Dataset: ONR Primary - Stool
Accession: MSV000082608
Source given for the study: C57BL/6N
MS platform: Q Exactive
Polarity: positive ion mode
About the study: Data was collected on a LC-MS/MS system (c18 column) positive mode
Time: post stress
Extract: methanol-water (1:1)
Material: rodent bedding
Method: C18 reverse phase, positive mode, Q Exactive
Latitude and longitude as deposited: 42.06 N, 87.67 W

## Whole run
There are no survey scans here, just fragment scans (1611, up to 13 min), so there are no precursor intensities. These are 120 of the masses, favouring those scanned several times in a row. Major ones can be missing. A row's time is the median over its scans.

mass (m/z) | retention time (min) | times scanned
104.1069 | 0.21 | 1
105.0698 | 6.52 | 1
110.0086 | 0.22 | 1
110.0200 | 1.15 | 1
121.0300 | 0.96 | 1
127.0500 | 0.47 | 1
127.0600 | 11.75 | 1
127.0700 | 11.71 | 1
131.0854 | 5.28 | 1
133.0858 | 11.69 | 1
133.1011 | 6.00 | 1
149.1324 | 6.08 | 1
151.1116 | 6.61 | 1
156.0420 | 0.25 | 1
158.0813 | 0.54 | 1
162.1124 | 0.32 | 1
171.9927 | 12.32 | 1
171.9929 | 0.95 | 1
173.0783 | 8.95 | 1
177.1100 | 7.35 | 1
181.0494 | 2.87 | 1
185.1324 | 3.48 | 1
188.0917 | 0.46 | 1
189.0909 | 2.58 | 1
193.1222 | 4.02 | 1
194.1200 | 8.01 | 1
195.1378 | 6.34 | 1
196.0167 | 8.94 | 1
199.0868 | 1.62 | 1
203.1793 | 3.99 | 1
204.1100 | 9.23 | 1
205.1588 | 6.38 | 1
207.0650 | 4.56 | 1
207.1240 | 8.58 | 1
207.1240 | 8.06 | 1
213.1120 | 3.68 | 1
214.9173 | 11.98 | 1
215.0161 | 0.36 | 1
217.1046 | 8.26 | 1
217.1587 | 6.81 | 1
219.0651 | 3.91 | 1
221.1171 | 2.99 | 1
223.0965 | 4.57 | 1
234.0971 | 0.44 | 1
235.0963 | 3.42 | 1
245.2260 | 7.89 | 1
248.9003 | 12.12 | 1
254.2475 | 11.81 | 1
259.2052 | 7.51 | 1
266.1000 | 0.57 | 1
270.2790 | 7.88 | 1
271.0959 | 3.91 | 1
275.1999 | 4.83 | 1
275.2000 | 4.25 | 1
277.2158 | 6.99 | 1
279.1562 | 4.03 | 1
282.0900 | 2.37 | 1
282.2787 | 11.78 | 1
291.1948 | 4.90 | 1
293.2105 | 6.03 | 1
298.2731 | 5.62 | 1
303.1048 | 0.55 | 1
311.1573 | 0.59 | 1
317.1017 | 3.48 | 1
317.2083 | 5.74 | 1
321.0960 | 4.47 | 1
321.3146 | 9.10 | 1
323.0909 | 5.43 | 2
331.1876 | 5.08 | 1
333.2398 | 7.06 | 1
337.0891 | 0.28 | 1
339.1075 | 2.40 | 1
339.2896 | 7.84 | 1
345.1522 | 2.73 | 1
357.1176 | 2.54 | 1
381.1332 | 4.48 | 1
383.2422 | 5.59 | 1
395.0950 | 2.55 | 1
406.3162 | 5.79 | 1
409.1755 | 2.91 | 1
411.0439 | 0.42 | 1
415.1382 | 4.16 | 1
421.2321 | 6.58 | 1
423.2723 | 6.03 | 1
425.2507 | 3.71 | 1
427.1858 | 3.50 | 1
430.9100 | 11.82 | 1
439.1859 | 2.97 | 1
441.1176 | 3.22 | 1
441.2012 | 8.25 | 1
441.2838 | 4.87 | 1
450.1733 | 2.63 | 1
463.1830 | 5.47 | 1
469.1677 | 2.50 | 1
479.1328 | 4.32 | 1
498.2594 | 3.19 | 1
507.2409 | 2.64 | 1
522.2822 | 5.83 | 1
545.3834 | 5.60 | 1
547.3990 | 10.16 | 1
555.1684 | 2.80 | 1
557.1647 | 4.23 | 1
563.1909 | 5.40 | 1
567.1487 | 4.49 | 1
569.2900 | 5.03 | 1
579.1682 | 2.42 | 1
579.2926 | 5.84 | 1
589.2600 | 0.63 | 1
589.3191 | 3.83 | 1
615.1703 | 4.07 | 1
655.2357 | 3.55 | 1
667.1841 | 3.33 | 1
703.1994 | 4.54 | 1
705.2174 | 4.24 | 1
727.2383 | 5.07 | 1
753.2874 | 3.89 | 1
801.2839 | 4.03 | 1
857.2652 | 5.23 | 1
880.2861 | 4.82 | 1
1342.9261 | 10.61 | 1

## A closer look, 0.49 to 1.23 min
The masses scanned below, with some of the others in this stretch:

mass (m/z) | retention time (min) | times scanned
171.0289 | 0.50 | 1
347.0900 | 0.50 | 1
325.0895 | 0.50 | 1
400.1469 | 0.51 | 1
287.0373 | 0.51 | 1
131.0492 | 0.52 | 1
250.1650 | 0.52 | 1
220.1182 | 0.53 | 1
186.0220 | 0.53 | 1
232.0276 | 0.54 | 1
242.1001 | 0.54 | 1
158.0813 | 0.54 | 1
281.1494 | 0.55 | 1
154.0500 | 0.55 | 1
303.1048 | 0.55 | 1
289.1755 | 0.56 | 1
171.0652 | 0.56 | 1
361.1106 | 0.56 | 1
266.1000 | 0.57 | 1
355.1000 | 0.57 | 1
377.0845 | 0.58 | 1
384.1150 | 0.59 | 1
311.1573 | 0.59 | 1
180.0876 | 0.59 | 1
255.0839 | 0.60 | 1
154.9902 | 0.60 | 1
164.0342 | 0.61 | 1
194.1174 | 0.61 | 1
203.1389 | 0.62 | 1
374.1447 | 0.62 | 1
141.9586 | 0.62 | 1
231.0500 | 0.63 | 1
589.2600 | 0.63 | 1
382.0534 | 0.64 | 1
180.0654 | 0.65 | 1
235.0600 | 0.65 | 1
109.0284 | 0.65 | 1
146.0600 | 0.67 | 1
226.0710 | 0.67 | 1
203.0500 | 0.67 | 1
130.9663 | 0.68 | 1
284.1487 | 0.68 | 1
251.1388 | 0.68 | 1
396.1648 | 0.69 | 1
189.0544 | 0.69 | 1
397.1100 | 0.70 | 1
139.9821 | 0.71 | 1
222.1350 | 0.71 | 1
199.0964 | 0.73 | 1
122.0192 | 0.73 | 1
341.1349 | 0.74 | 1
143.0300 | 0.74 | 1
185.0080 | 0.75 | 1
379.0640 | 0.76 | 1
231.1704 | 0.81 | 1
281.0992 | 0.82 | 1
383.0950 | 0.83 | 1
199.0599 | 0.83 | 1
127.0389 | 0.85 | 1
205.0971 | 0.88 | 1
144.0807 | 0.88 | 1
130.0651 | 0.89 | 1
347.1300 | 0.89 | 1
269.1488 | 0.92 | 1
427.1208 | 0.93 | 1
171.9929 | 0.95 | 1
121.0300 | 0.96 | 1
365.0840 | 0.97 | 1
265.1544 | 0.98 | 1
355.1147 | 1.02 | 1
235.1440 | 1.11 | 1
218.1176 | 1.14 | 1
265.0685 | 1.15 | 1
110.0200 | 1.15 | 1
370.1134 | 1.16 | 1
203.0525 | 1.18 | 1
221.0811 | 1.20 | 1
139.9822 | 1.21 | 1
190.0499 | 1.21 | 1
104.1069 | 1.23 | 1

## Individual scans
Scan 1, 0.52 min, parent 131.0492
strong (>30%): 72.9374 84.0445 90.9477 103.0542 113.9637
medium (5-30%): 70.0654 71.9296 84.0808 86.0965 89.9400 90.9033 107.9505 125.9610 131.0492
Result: The ion is C9H7O+. Some main peaks are unassigned, so the spectrum may be mixed.

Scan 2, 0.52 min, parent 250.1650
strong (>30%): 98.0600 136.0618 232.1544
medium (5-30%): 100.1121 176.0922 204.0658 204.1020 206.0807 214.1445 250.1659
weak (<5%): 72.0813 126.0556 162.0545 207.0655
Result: C11H24NO5+; most likely C11H23NO5 as [M+H]+. No structure assigned. Estimated probability 0.79.
Fragment ions:
  250.1659 = C11H24NO5+ precursor
  232.1544 = C11H22NO4+ (loss of H2O)
  214.1445 = C11H20NO3+ (loss of 2 H2O)
  176.0922 = C7H14NO4+ (loss of C4H10O)
  126.0556 = C6H8NO2+
  100.1121 = C6H14N+ (loss of C5H10O5)
  98.0600 = C5H8NO+
  72.0813 = C4H10N+ (loss of C7H14O5)

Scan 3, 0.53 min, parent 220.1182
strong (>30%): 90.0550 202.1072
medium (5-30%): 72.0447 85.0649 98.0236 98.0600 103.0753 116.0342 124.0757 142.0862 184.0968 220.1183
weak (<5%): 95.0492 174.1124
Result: pantothenic acid, C9H17NO5, [M+H]+, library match (level 2). SMILES CC(C)(CO)C(O)C(=O)NCCC(=O)O Isomers are not excluded. (Organic oxygen compounds / Organooxygen compounds).
Fragment ions:
  220.1183 = C9H18NO5+ precursor
  202.1072 = C9H16NO4+ (loss of H2O)
  184.0968 = C9H14NO3+ (loss of 2 H2O)
  174.1124 = C8H16NO3+ (loss of CH2O2)
  142.0862 = C7H12NO2+ (loss of C2H6O3)
  124.0757 = C7H10NO+
  116.0342 = C4H6NO3+ (piece *C(=O)NCCC(=O)O)
  103.0753 = C5H11O2+ (piece *C(O)C(C)(C)CO)
  98.0236 = C4H4NO2+
  95.0492 = C6H7O+
  90.0550 = C3H8NO2+ (loss of C6H10O3)
  85.0649 = C5H9O+ (loss of C4H9NO4)
  72.0447 = C3H6NO+ (loss of C6H12O4)

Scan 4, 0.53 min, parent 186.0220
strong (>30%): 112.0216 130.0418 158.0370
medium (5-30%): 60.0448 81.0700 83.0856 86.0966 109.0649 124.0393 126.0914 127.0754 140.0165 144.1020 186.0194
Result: Neutral losses: CH2O2 to 140.0165, C2H2O3 to 112.0216. Small ions: 124.0393 C6H6NO2+, 60.0448 C2H6NO+. Formula: undetermined. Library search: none.

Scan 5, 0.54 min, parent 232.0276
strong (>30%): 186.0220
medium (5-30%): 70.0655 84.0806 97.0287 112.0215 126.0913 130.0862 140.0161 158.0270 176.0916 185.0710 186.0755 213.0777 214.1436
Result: C8H10NO5S+; most likely C8H9NO5S as [M+H]+. No structure assigned. Estimated probability 0.79. Likely class: Carboxylic acids and derivatives.
Possible structures for C8H9NO5S [M+H]+ (probability):
  0.32 O=C(O)C1CSC2(C(=O)O)CCC(=O)N12
  0.68 something else
Fragment ions:
  186.0220 = C7H8NO3S+ (loss of CH2O2)
  158.0270 = C6H8NO2S+ (loss of C2H2O3)
  140.0161 = C6H6NOS+ (loss of C2H4O4)
  112.0215 = C5H6NS+ (loss of C3H4O5)
  97.0287 = C5H5O2+ (loss of C3H5NO3S)
  84.0806 = C5H10N+ (loss of C3O5S)
  70.0655 = C4H8N+ (loss of C4H2O5S)

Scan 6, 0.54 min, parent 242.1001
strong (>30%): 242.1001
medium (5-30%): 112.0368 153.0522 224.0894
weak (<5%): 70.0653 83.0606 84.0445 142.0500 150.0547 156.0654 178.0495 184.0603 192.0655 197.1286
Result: Comes out with scan 3, and together they fit one molecule, C9H17NO5, as [M+H]+ there and [M+Na]+ here. Likely pantothenic acid, CC(C)(CO)C(O)C(=O)NCCC(=O)O (C9H17NO5, [M+Na]+). Estimated probability 0.84. Likely class: Organooxygen compounds.
Possible structures for C9H17NO5 [M+Na]+ (probability):
  0.84 pantothenic acid, CC(C)(CO)C(O)C(=O)NCCC(=O)O
  0.16 something else
Fragment ions:
  242.1001 = C9H17NNaO5+ precursor
  224.0894 = C9H15NNaO4+ (loss of H2O)
  156.0654 = C7H10NO3+
  153.0522 = C6H10NaO3+ (loss of C3H7NO2)
  150.0547 = C8H8NO2+
  142.0500 = C6H8NO3+
  112.0368 = C3H7NNaO2+ (loss of C6H10O3)
  84.0445 = C4H6NO+ (loss of C5H11NaO4)
  70.0653 = C4H8N+ (loss of C5H9NaO5)

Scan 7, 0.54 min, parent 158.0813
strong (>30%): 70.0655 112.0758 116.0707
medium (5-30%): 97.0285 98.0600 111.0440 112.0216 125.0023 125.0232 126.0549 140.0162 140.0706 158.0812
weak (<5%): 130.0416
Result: Likely N-acetylproline, CC(=O)N1CCCC1C(=O)O (C7H11NO3, [M+H]+). Estimated probability 0.79. Likely class: Carboxylic acids and derivatives.
Possible structures for C7H11NO3 [M+H]+ (probability):
  0.79 N-acetylproline, CC(=O)N1CCCC1C(=O)O
  0.21 something else
Fragment ions:
  158.0812 = C7H12NO3+ precursor
  140.0706 = C7H10NO2+ (loss of H2O)
  126.0549 = C6H8NO2+ (loss of CH4O)
  116.0707 = C5H10NO2+ (loss of C2H2O)
  112.0758 = C6H10NO+ (loss of CH2O2)
  111.0440 = C6H7O2+ (loss of CH5NO)
  98.0600 = C5H8NO+ (loss of C2H4O2)
  97.0285 = C5H5O2+ (loss of C2H7NO)
  70.0655 = C4H8N+ pyrrolinium (proline/pyrrolidine immonium)

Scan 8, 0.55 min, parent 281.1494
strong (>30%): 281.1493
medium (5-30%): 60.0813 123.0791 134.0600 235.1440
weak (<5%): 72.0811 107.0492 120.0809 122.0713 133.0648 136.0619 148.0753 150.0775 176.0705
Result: Tentative composition C14H21N2O4+. Estimated probability 0.78. Likely class: Carboxylic acids and derivatives.
Possible structures for C14H21N2O4 [M]+ (probability):
  0.19 C[N+](C)(C)CC(=O)NC(Cc1ccc(O)cc1)C(=O)O
  0.81 something else
Fragment ions:
  281.1493 = C14H21N2O4+ precursor
  235.1440 = C13H19N2O2+ (loss of CH2O2)
  176.0705 = C10H10NO2+ (loss of C4H11NO2)
  148.0753 = C9H10NO+ (loss of C5H11NO3)
  134.0600 = C8H8NO+ (loss of C6H13NO3)
  133.0648 = C9H9O+ (loss of C5H12N2O3)
  120.0809 = C8H10N+ (loss of C6H11NO4)
  107.0492 = C7H7O+ (loss of C7H14N2O3)
  72.0811 = C4H10N+
  60.0813 = C3H10N+

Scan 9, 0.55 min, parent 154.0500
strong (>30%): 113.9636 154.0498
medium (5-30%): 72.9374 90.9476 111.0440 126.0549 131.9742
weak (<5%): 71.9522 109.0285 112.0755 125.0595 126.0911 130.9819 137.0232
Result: Tentative composition C7H8NO3+. A better scan would help confirm this.

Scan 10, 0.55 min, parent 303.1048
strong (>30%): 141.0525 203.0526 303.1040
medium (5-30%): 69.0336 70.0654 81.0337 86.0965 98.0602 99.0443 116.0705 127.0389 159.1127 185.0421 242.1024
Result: Neutral losses: C6H10O5 to 141.0525. Small ions: 127.0389 C6H7O3+, 116.0705 C5H10NO2+, 99.0443 C5H7O2+, 98.0602 C5H8NO+, 86.0965 C5H12N+, 81.0337 C5H5O+, 70.0654 C4H8N+, 69.0336 C4H5O+. Formula: undetermined. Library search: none.

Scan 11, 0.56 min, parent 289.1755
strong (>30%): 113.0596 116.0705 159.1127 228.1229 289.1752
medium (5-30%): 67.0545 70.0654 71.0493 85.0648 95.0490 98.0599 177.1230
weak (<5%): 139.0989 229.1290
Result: The ion is C13H25N2O5+. Estimated probability 0.93. Likely class: Carboxylic acids and derivatives.
Possible structures for C13H24N2O5 [M+H]+ (probability):
  0.11 CC(=CC(=O)NCCCC(C(=O)O)[N+](C)(C)[O-])CCO (in silico)
  0.04 CC(=CC(=O)N(O)CCCC(C(=O)O)N(C)C)CCO (in silico)
  0.85 something else
Fragment ions:
  289.1752 = C13H25N2O5+ precursor
  228.1229 = C11H18NO4+ (loss of C2H7NO)
  177.1230 = C7H17N2O3+ (loss of C6H8O2)
  159.1127 = C7H15N2O2+ (loss of C6H10O3)
  116.0705 = C5H10NO2+ (loss of C8H15NO3)
  113.0596 = C6H9O2+ (loss of C7H16N2O3)
  98.0599 = C5H8NO+ (loss of C8H17NO4)
  95.0490 = C6H7O+ (loss of C7H18N2O4)
  85.0648 = C5H9O+
  71.0493 = C4H7O+
  70.0654 = C4H8N+
  67.0545 = C5H7+

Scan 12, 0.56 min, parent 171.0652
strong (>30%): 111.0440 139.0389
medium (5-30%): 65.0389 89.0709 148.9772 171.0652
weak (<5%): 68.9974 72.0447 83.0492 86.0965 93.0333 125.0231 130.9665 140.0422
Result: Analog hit: 2,6-Dimethoxy-4-methylphenol | COc1cc(C)cc(OC)c1O | [M+H]+ | delta +1.9793 | +O -CH2. Formula C8H10O4, [M+H]+. The link is tentative.
Fragment ions:
  171.0652 = C8H11O4+ precursor
  139.0389 = C7H7O3+ (loss of CH4O)
  111.0440 = C6H7O2+ (loss of C2H4O2)
  93.0333 = C6H5O+ (loss of C2H6O3)
  83.0492 = C5H7O+ (loss of C3H4O3)
  65.0389 = C5H5+ (loss of C3H6O4)

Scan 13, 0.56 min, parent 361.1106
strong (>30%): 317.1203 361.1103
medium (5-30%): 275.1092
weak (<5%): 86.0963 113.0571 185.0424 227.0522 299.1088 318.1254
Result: C13H22NaO10+; most likely C13H22O10 as [M+Na]+. No structure assigned. Estimated probability 0.97.
Fragment ions:
  361.1103 = C13H22NaO10+ precursor
  317.1203 = C12H22NaO8+ (loss of CO2)
  299.1088 = C12H20NaO7+ (loss of CH2O3)
  275.1092 = C10H20NaO7+ (loss of C3H2O3)
  227.0522 = C8H12NaO6+ (loss of C5H10O4)
  113.0571 = C4H10NaO2+

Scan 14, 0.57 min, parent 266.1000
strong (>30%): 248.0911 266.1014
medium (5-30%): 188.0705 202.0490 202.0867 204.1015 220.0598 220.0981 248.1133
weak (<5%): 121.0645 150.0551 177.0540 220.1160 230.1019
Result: C13H16NO5+; most likely C13H15NO5 as [M+H]+. No structure assigned. Estimated probability 0.71.
Fragment ions:
  266.1014 = C13H16NO5+ precursor
  248.0911 = C13H14NO4+ (loss of H2O)
  220.0598 = C11H10NO4+ (loss of C2H6O)
  204.1015 = C12H14NO2+ (loss of CH2O3)
  202.0867 = C12H12NO2+ (loss of CH2O2 + H2O)
  202.0490 = C11H8NO3+
  188.0705 = C11H10NO2+ (loss of C2H6O3)
  177.0540 = C10H9O3+ (loss of C3H7NO2)
  150.0551 = C8H8NO2+ (loss of C5H8O3)
  121.0645 = C8H9O+ (loss of C5H7NO4)

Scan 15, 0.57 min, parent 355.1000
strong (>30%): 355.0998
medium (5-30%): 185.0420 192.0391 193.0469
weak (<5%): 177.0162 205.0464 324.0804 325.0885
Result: Tentatively Leonuriside A, COc1cc(O)cc(OC)c1OC1OC(CO)C(O)C(O)C1O or a related isomer (C14H20O9, [M+Na]+). Estimated probability 0.52. Likely class: Organooxygen compounds.
Possible structures for C14H20O9 [M+Na]+ (probability):
  0.32 Leonuriside A, COc1cc(O)cc(OC)c1OC1OC(CO)C(O)C(O)C1O
  0.16 Koaburaside, COc1cc(OC2OC(CO)C(O)C(O)C2O)cc(OC)c1O
  0.52 something else
Fragment ions:
  355.0998 = C14H20NaO9+ precursor
  325.0885 = C13H18NaO8+ (loss of CH2O)
  324.0804 = C13H17NaO8+•
  205.0464 = C9H10NaO4+ (loss of C5H10O5)
  193.0469 = C8H10NaO4+ (loss of C6H10O5)
  192.0391 = C8H9NaO4+•
  185.0420 = C6H10NaO5+ (loss of C8H10O4)
  177.0162 = C7H6NaO4+ (loss of C7H14O5)

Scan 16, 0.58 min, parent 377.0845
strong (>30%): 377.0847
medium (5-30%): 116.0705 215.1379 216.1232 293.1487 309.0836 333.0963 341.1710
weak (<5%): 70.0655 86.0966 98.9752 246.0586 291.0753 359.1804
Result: Comes out with scan 13, and the two masses fit one molecule, C13H22O10, as [M+Na]+ there and [M+K]+ here. Going by this scan only: Small ions: 116.0705 C5H10NO2+, 86.0966 C5H12N+, 70.0655 C4H8N+. Formula: undetermined. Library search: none.

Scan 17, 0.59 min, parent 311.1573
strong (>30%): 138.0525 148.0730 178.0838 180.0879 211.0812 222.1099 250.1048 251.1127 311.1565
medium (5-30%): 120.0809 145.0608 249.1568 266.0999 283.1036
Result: The ion is C13H24N2NaO5+. Estimated probability 0.91. Likely class: Carboxylic acids and derivatives. Another ion of the same compound would help confirm this.
Fragment ions:
  311.1565 = C13H24N2NaO5+ precursor
  266.0999 = C11H17NNaO5+ (loss of C2H7N)
  250.1048 = C11H17NNaO4+ (loss of C2H7NO)
  249.1568 = C12H22N2NaO2+ (loss of CH2O3)
  222.1099 = C10H17NNaO3+ (loss of C3H7NO2)
  178.0838 = C8H13NNaO2+ (loss of C5H11NO3)
  148.0730 = C7H11NNaO+ (loss of C6H13NO4)
  145.0608 = C5H9N2O3+ (loss of C8H15NaO2)
  138.0525 = C5H9NNaO2+ (loss of C8H15NO3)
  120.0809 = C8H10N+

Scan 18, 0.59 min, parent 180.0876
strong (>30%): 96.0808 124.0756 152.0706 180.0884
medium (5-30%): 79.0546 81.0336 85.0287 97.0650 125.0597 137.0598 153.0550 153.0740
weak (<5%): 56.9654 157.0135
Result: Tentative composition C7H10N5O+. A better scan would help confirm this.

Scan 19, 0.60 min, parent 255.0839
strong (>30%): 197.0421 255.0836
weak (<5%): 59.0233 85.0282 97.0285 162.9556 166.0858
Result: Tentative composition C10H16NaO6+. Estimated probability 0.71.
Fragment ions:
  255.0836 = C10H16NaO6+ precursor
  197.0421 = C7H10NaO5+ (loss of C3H6O)

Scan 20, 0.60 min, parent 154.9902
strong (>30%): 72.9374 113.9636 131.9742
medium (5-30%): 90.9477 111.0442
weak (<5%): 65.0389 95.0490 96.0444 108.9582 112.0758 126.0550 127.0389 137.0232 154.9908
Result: Likely inorganic or metal-containing ion. Estimated probability 0.80.

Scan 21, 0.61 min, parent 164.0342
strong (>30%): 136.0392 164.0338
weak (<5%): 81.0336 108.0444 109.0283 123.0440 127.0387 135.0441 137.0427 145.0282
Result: The ion is C8H6NO3+. Estimated probability 0.99.
Possible structures for C8H5NO3 [M+H]+ (probability):
  0.24 6-hydroxy-1,3-benzoxazole-2-carbaldehyde, O=Cc1nc2ccc(O)cc2o1
  0.12 5-hydroxy-1,3-benzoxazole-2-carbaldehyde, O=Cc1nc2cc(O)ccc2o1
  0.64 something else
Fragment ions:
  164.0338 = C8H6NO3+ precursor
  136.0392 = C7H6NO2+ (loss of CO)
  108.0444 = C6H6NO+ (loss of C2O2)

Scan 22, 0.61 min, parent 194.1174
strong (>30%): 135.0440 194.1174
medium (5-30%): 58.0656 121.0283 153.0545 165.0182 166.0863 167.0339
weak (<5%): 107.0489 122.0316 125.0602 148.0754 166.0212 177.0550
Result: C11H16NO2+; most likely C11H15NO2 as [M+H]+. No structure assigned. Estimated probability 0.90.
Possible structures for C11H15NO2 [M+H]+ (probability):
  0.07 Butyl 4-aminobenzoate, CCCCOC(=O)c1ccc(N)cc1
  0.03 1,3-Benzodioxolylbutanamine, CCC(N)Cc1ccc2c(c1)OCO2
  0.90 something else
Fragment ions:
  194.1174 = C11H16NO2+ precursor
  166.0863 = C9H12NO2+ (loss of C2H4)
  148.0754 = C9H10NO+ (loss of C2H6O)
  135.0440 = C8H7O2+ (loss of C3H9N)
  121.0283 = C7H5O2+ (loss of C4H11N)
  107.0489 = C7H7O+ (loss of C4H9NO)
  58.0656 = C3H8N+ (loss of C8H8O2)

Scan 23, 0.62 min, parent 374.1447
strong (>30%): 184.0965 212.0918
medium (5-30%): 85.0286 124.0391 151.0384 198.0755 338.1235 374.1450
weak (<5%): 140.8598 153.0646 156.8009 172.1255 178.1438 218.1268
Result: Neutral losses: C6H10O5 to 212.0918. Candidate ion formulas, none certain: C16H24NO9+, score 0.83. Top candidate: [M+NH4]+ of C16H20O9. Under C16H24NO9+: assigned ions: 338.1235 C16H20NO7+, 212.0918 C10H14NO4+, 198.0755 C9H12NO4+, 184.0965 C9H14NO3+, 178.1438 C8H20NO3+, 151.0384 C8H7O3+, 85.0286 C4H5O2+. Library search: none.

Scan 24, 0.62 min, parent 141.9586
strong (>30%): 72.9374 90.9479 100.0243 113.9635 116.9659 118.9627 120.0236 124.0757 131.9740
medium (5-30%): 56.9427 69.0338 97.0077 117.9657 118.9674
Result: Likely iron adduct ion: FeC3H4NO2+. Estimated probability 0.97.

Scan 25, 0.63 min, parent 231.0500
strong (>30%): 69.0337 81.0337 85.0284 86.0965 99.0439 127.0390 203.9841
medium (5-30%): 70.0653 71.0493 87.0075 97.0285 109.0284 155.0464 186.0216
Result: Small ions: 127.0390 C6H7O3+, 109.0284 C6H5O2+, 99.0439 C5H7O2+, 97.0285 C5H5O2+, 87.0075 C3H3O3+, 85.0284 C4H5O2+, 81.0337 C5H5O+, 71.0493 C4H7O+, 69.0337 C4H5O+. Formula: undetermined. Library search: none.

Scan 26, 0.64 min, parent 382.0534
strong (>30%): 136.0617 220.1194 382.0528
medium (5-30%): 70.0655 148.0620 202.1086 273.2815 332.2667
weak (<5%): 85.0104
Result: Small ions: 148.0620 C6H6N5+, 136.0617 C5H6N5+, 70.0655 C4H8N+. Candidate ion formulas, none certain: C11H14N5NaO7P+, score 0.12. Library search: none.

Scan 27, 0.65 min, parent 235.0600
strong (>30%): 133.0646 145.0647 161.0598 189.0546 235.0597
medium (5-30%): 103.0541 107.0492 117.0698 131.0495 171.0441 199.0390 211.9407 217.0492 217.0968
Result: C12H11O5+; most likely C12H10O5 as [M+H]+. No structure assigned. Estimated probability 0.85.
Fragment ions:
  235.0597 = C12H11O5+ precursor
  217.0492 = C12H9O4+ (loss of H2O)
  199.0390 = C12H7O3+ (loss of 2 H2O)
  189.0546 = C11H9O3+ (loss of CH2O2)
  171.0441 = C11H7O2+ (loss of CH2O2 + H2O)
  161.0598 = C10H9O2+ (loss of C2H2O3)
  145.0647 = C10H9O+ (loss of C2H2O4)
  133.0646 = C9H9O+ (loss of C3H2O4)
  131.0495 = C9H7O+ (loss of C3H4O4)
  117.0698 = C9H9+ (loss of C3H2O5)
  107.0492 = C7H7O+ (loss of C5H4O4)
  103.0541 = C8H7+ (loss of C4H4O5)

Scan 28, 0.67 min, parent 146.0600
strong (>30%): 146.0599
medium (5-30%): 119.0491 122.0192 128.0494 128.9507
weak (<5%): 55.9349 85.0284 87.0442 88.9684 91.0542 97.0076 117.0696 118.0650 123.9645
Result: The ion is C9H8NO+. Estimated probability 1.00.
Fragment ions:
  146.0599 = C9H8NO+ precursor
  128.0494 = C9H6N+ (loss of H2O)
  119.0491 = C8H7O+ (loss of HCN)
  118.0650 = C8H8N+ (loss of CO)
  91.0542 = C7H7+ (loss of C2HNO)

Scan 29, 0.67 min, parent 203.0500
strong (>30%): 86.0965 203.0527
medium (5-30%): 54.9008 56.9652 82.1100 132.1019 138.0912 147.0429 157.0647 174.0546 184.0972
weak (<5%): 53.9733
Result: Formula: undetermined. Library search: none.

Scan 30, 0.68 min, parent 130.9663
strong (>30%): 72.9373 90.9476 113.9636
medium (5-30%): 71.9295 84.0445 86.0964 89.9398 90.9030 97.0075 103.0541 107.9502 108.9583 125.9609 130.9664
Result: Likely inorganic or metal-containing ion. Estimated probability 0.80.

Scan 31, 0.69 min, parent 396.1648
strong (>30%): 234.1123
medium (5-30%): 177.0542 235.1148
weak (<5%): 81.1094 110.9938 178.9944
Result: Tentative composition C19H26NO8+. Estimated probability 0.83.
Fragment ions:
  234.1123 = C13H16NO3+ (loss of C6H10O5)
  177.0542 = C10H9O3+

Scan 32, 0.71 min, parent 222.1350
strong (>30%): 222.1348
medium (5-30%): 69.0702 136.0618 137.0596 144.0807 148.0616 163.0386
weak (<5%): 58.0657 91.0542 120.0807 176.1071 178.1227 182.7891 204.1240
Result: C10H16N5O+; most likely C10H15N5O as [M+H]+. No structure assigned. Estimated probability 0.92. Likely class: Imidazopyrimidines.
Possible structures for C10H15N5O [M+H]+ (probability):
  0.44 Dihydrozeatin, CC(CO)CCNc1nc[nH]c2ncnc1-2
  0.56 something else
Fragment ions:
  222.1348 = C10H16N5O+ precursor
  204.1240 = C10H14N5+ (loss of H2O)
  148.0616 = C6H6N5+ (loss of C4H10O)
  136.0618 = C5H6N5+ (loss of C5H10O)
  120.0807 = C8H10N+ (loss of C2H6N4O)
  91.0542 = C7H7+ (loss of C3H9N5O)
  69.0702 = C5H9+ (loss of C5H7N5O)
  58.0657 = C3H8N+ (loss of C7H8N4O)

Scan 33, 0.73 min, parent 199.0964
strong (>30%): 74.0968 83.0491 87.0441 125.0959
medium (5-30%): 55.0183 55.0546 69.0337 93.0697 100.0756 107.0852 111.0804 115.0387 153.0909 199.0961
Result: The ion is C10H15O4+. Estimated probability 1.00.
Fragment ions:
  199.0961 = C10H15O4+ precursor
  153.0909 = C9H13O2+ (loss of CH2O2)
  125.0959 = C8H13O+ (loss of C2H2O3)
  115.0387 = C5H7O3+ (loss of C5H8O)
  111.0804 = C7H11O+ (loss of C3H4O3)
  107.0852 = C8H11+ (loss of C2H4O4)
  93.0697 = C7H9+ (loss of C3H6O4)
  87.0441 = C4H7O2+ (loss of C6H8O2)
  83.0491 = C5H7O+ (loss of C5H8O3)
  69.0337 = C4H5O+ (loss of C6H10O3)
  55.0546 = C4H7+ (loss of C6H8O4)
  55.0183 = C3H3O+ (loss of C7H12O3)

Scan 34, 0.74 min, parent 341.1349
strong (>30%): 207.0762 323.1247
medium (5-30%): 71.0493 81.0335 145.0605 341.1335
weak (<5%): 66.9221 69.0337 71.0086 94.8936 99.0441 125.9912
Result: C15H21N2O7+; most likely C15H20N2O7 as [M+H]+. No structure assigned. Estimated probability 0.95.
Fragment ions:
  341.1335 = C15H21N2O7+ precursor
  323.1247 = C15H19N2O6+ (loss of H2O)
  207.0762 = C10H11N2O3+ (loss of C5H10O4)
  145.0605 = C5H9N2O3+ (loss of C10H12O4)
  81.0335 = C5H5O+
  71.0493 = C4H7O+
  69.0337 = C4H5O+

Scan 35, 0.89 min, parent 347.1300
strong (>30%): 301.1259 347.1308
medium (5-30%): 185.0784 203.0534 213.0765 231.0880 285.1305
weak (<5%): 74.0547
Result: C13H24NaO9+; most likely C13H24O9 as [M+Na]+. No structure assigned. Estimated probability 0.95.
Possible structures for C13H24O9 [M+Na]+ (probability):
  0.11 O=C(O)C(O)CCCCCOC1OC(CO)C(O)C(O)C1O (in silico)
  0.89 something else
Fragment ions:
  347.1308 = C13H24NaO9+ precursor
  301.1259 = C12H22NaO7+ (loss of CH2O2)
  285.1305 = C12H22NaO6+ (loss of CH2O3)
  213.0765 = C10H13O5+
  203.0534 = C6H12NaO6+ (loss of C7H12O3)
  185.0784 = C7H14NaO4+ (loss of C6H10O5)

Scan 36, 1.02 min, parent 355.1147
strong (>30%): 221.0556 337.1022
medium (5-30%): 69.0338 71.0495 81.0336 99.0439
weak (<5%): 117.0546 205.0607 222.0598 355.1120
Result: C15H19N2O8+; most likely C15H18N2O8 as [M+H]+. No structure assigned. Estimated probability 0.97.
Fragment ions:
  355.1120 = C15H19N2O8+ precursor
  337.1022 = C15H17N2O7+ (loss of H2O)
  221.0556 = C10H9N2O4+ (loss of C5H10O4)
  99.0439 = C5H7O2+
  81.0336 = C5H5O+
  71.0495 = C4H7O+
  69.0338 = C4H5O+

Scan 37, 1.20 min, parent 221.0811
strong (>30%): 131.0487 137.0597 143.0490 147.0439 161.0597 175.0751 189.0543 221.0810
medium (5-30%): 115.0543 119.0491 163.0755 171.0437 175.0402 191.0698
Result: The ion is C12H13O4+. Estimated probability 1.00.
Fragment ions:
  221.0810 = C12H13O4+ precursor
  191.0698 = C11H11O3+ (loss of CH2O)
  189.0543 = C11H9O3+ (loss of CH4O)
  175.0751 = C11H11O2+ (loss of CH2O2)
  171.0437 = C11H7O2+
  163.0755 = C10H11O2+ (loss of C2H2O2)
  161.0597 = C10H9O2+ (loss of C2H4O2)
  147.0439 = C9H7O2+ (loss of C3H6O2)
  143.0490 = C10H7O+ (loss of C2H6O3)
  137.0597 = C8H9O2+ (loss of C4H4O2)
  131.0487 = C9H7O+ (loss of C3H6O3)
  119.0491 = C8H7O+ (loss of C4H6O3)
  115.0543 = C9H7+ (loss of C3H6O4)

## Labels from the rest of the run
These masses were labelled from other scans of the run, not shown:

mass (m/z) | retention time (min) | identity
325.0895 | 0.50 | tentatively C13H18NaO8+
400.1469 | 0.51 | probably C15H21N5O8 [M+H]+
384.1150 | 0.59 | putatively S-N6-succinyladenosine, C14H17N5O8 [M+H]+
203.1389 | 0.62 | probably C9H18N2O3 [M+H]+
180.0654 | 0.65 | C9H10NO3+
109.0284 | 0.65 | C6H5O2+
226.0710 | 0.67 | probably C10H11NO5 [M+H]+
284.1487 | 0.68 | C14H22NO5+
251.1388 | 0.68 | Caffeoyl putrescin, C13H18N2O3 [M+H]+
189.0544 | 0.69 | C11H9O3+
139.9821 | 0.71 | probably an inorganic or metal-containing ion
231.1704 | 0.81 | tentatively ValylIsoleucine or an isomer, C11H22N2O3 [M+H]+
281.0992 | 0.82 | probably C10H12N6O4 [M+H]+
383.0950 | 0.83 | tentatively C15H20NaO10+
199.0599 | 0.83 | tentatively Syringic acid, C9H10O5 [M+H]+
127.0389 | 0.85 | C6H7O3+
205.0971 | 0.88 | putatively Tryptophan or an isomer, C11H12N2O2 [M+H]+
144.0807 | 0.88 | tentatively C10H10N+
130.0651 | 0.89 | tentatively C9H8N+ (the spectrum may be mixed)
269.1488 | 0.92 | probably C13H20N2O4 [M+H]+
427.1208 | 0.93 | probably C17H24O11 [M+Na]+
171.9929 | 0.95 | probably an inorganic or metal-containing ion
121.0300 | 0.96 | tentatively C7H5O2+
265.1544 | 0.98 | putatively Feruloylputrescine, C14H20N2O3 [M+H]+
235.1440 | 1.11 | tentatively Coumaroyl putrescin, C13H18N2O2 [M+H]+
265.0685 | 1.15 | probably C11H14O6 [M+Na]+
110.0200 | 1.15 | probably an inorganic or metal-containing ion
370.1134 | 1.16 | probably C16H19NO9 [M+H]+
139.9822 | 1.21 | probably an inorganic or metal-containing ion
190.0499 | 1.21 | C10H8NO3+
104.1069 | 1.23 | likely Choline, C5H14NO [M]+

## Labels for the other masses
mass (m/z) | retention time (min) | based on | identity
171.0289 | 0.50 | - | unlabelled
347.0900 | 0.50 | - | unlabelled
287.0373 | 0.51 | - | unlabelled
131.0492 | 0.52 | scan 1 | probably C9H7O+ (the spectrum may be mixed)
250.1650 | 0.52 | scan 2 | probably C11H23NO5 [M+H]+
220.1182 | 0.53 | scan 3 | putatively pantothenic acid, C9H17NO5 [M+H]+
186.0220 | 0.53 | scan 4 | unlabelled
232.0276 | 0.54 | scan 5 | probably C8H9NO5S [M+H]+
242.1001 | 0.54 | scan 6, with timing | probably [M+Na]+ of the molecule that gives 220.1182 (putatively pantothenic acid)
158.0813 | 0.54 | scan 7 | likely N-acetylproline, C7H11NO3 [M+H]+
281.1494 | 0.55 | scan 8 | tentatively C14H21N2O4+
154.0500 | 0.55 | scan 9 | tentatively C7H8NO3+
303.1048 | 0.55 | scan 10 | unlabelled
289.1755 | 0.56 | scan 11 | C13H25N2O5+
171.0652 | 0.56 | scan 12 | probably C8H10O4 [M+H]+
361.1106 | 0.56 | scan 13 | probably C13H22O10 [M+Na]+
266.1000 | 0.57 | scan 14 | probably C13H15NO5 [M+H]+
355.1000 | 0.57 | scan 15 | tentatively Leonuriside A or an isomer, C14H20O9 [M+Na]+
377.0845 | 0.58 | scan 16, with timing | probably [M+K]+ of the molecule that gives 361.1106 (C13H22O10)
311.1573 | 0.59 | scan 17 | probably C13H24N2NaO5+
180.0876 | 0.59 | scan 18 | tentatively C7H10N5O+
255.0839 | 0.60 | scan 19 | tentatively C10H16NaO6+
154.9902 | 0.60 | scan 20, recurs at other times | probably an inorganic or metal-containing ion (perhaps background, or a peak's tail)
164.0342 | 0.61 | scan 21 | C8H6NO3+
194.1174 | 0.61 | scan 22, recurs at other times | probably C11H15NO2 [M+H]+ (perhaps background, or a peak's tail)
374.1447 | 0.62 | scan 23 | unlabelled
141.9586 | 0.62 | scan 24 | probably an iron adduct ion
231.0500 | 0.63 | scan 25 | unlabelled
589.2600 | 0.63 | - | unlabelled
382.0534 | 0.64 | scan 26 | unlabelled
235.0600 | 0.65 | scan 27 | probably C12H10O5 [M+H]+
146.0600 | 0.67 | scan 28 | C9H8NO+
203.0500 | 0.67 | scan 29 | unlabelled
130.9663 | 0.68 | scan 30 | probably an inorganic or metal-containing ion
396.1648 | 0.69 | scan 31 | tentatively C19H26NO8+
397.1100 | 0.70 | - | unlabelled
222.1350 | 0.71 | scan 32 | probably C10H15N5O [M+H]+
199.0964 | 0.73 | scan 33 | C10H15O4+
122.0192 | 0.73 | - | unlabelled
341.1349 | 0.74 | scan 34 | probably C15H20N2O7 [M+H]+
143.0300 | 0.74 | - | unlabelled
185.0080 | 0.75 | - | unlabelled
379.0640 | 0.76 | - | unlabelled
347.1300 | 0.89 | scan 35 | probably C13H24O9 [M+Na]+
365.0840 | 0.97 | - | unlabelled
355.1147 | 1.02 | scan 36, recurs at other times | probably C15H18N2O8 [M+H]+ (perhaps background, or a peak's tail)
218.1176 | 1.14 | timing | probably [M+H-NH3]+ of the molecule that gives 235.1440 (tentatively Coumaroyl putrescin)
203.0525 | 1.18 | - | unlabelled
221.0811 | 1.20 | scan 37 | C12H13O4+

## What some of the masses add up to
- At 0.53 min, 2 masses probably come from one molecule, putatively pantothenic acid (C9H17NO5): 220.1182 [M+H]+ and 242.1001 [M+Na]+.
- At 0.56 min, 2 masses probably come from one molecule, C13H22O10: 361.1106 [M+Na]+ and 377.0845 [M+K]+.
- At 1.11 min, 2 masses probably come from one molecule, tentatively Coumaroyl putrescin (C13H18N2O2): 235.1440 [M+H]+ and 218.1176 [M+H-NH3]+.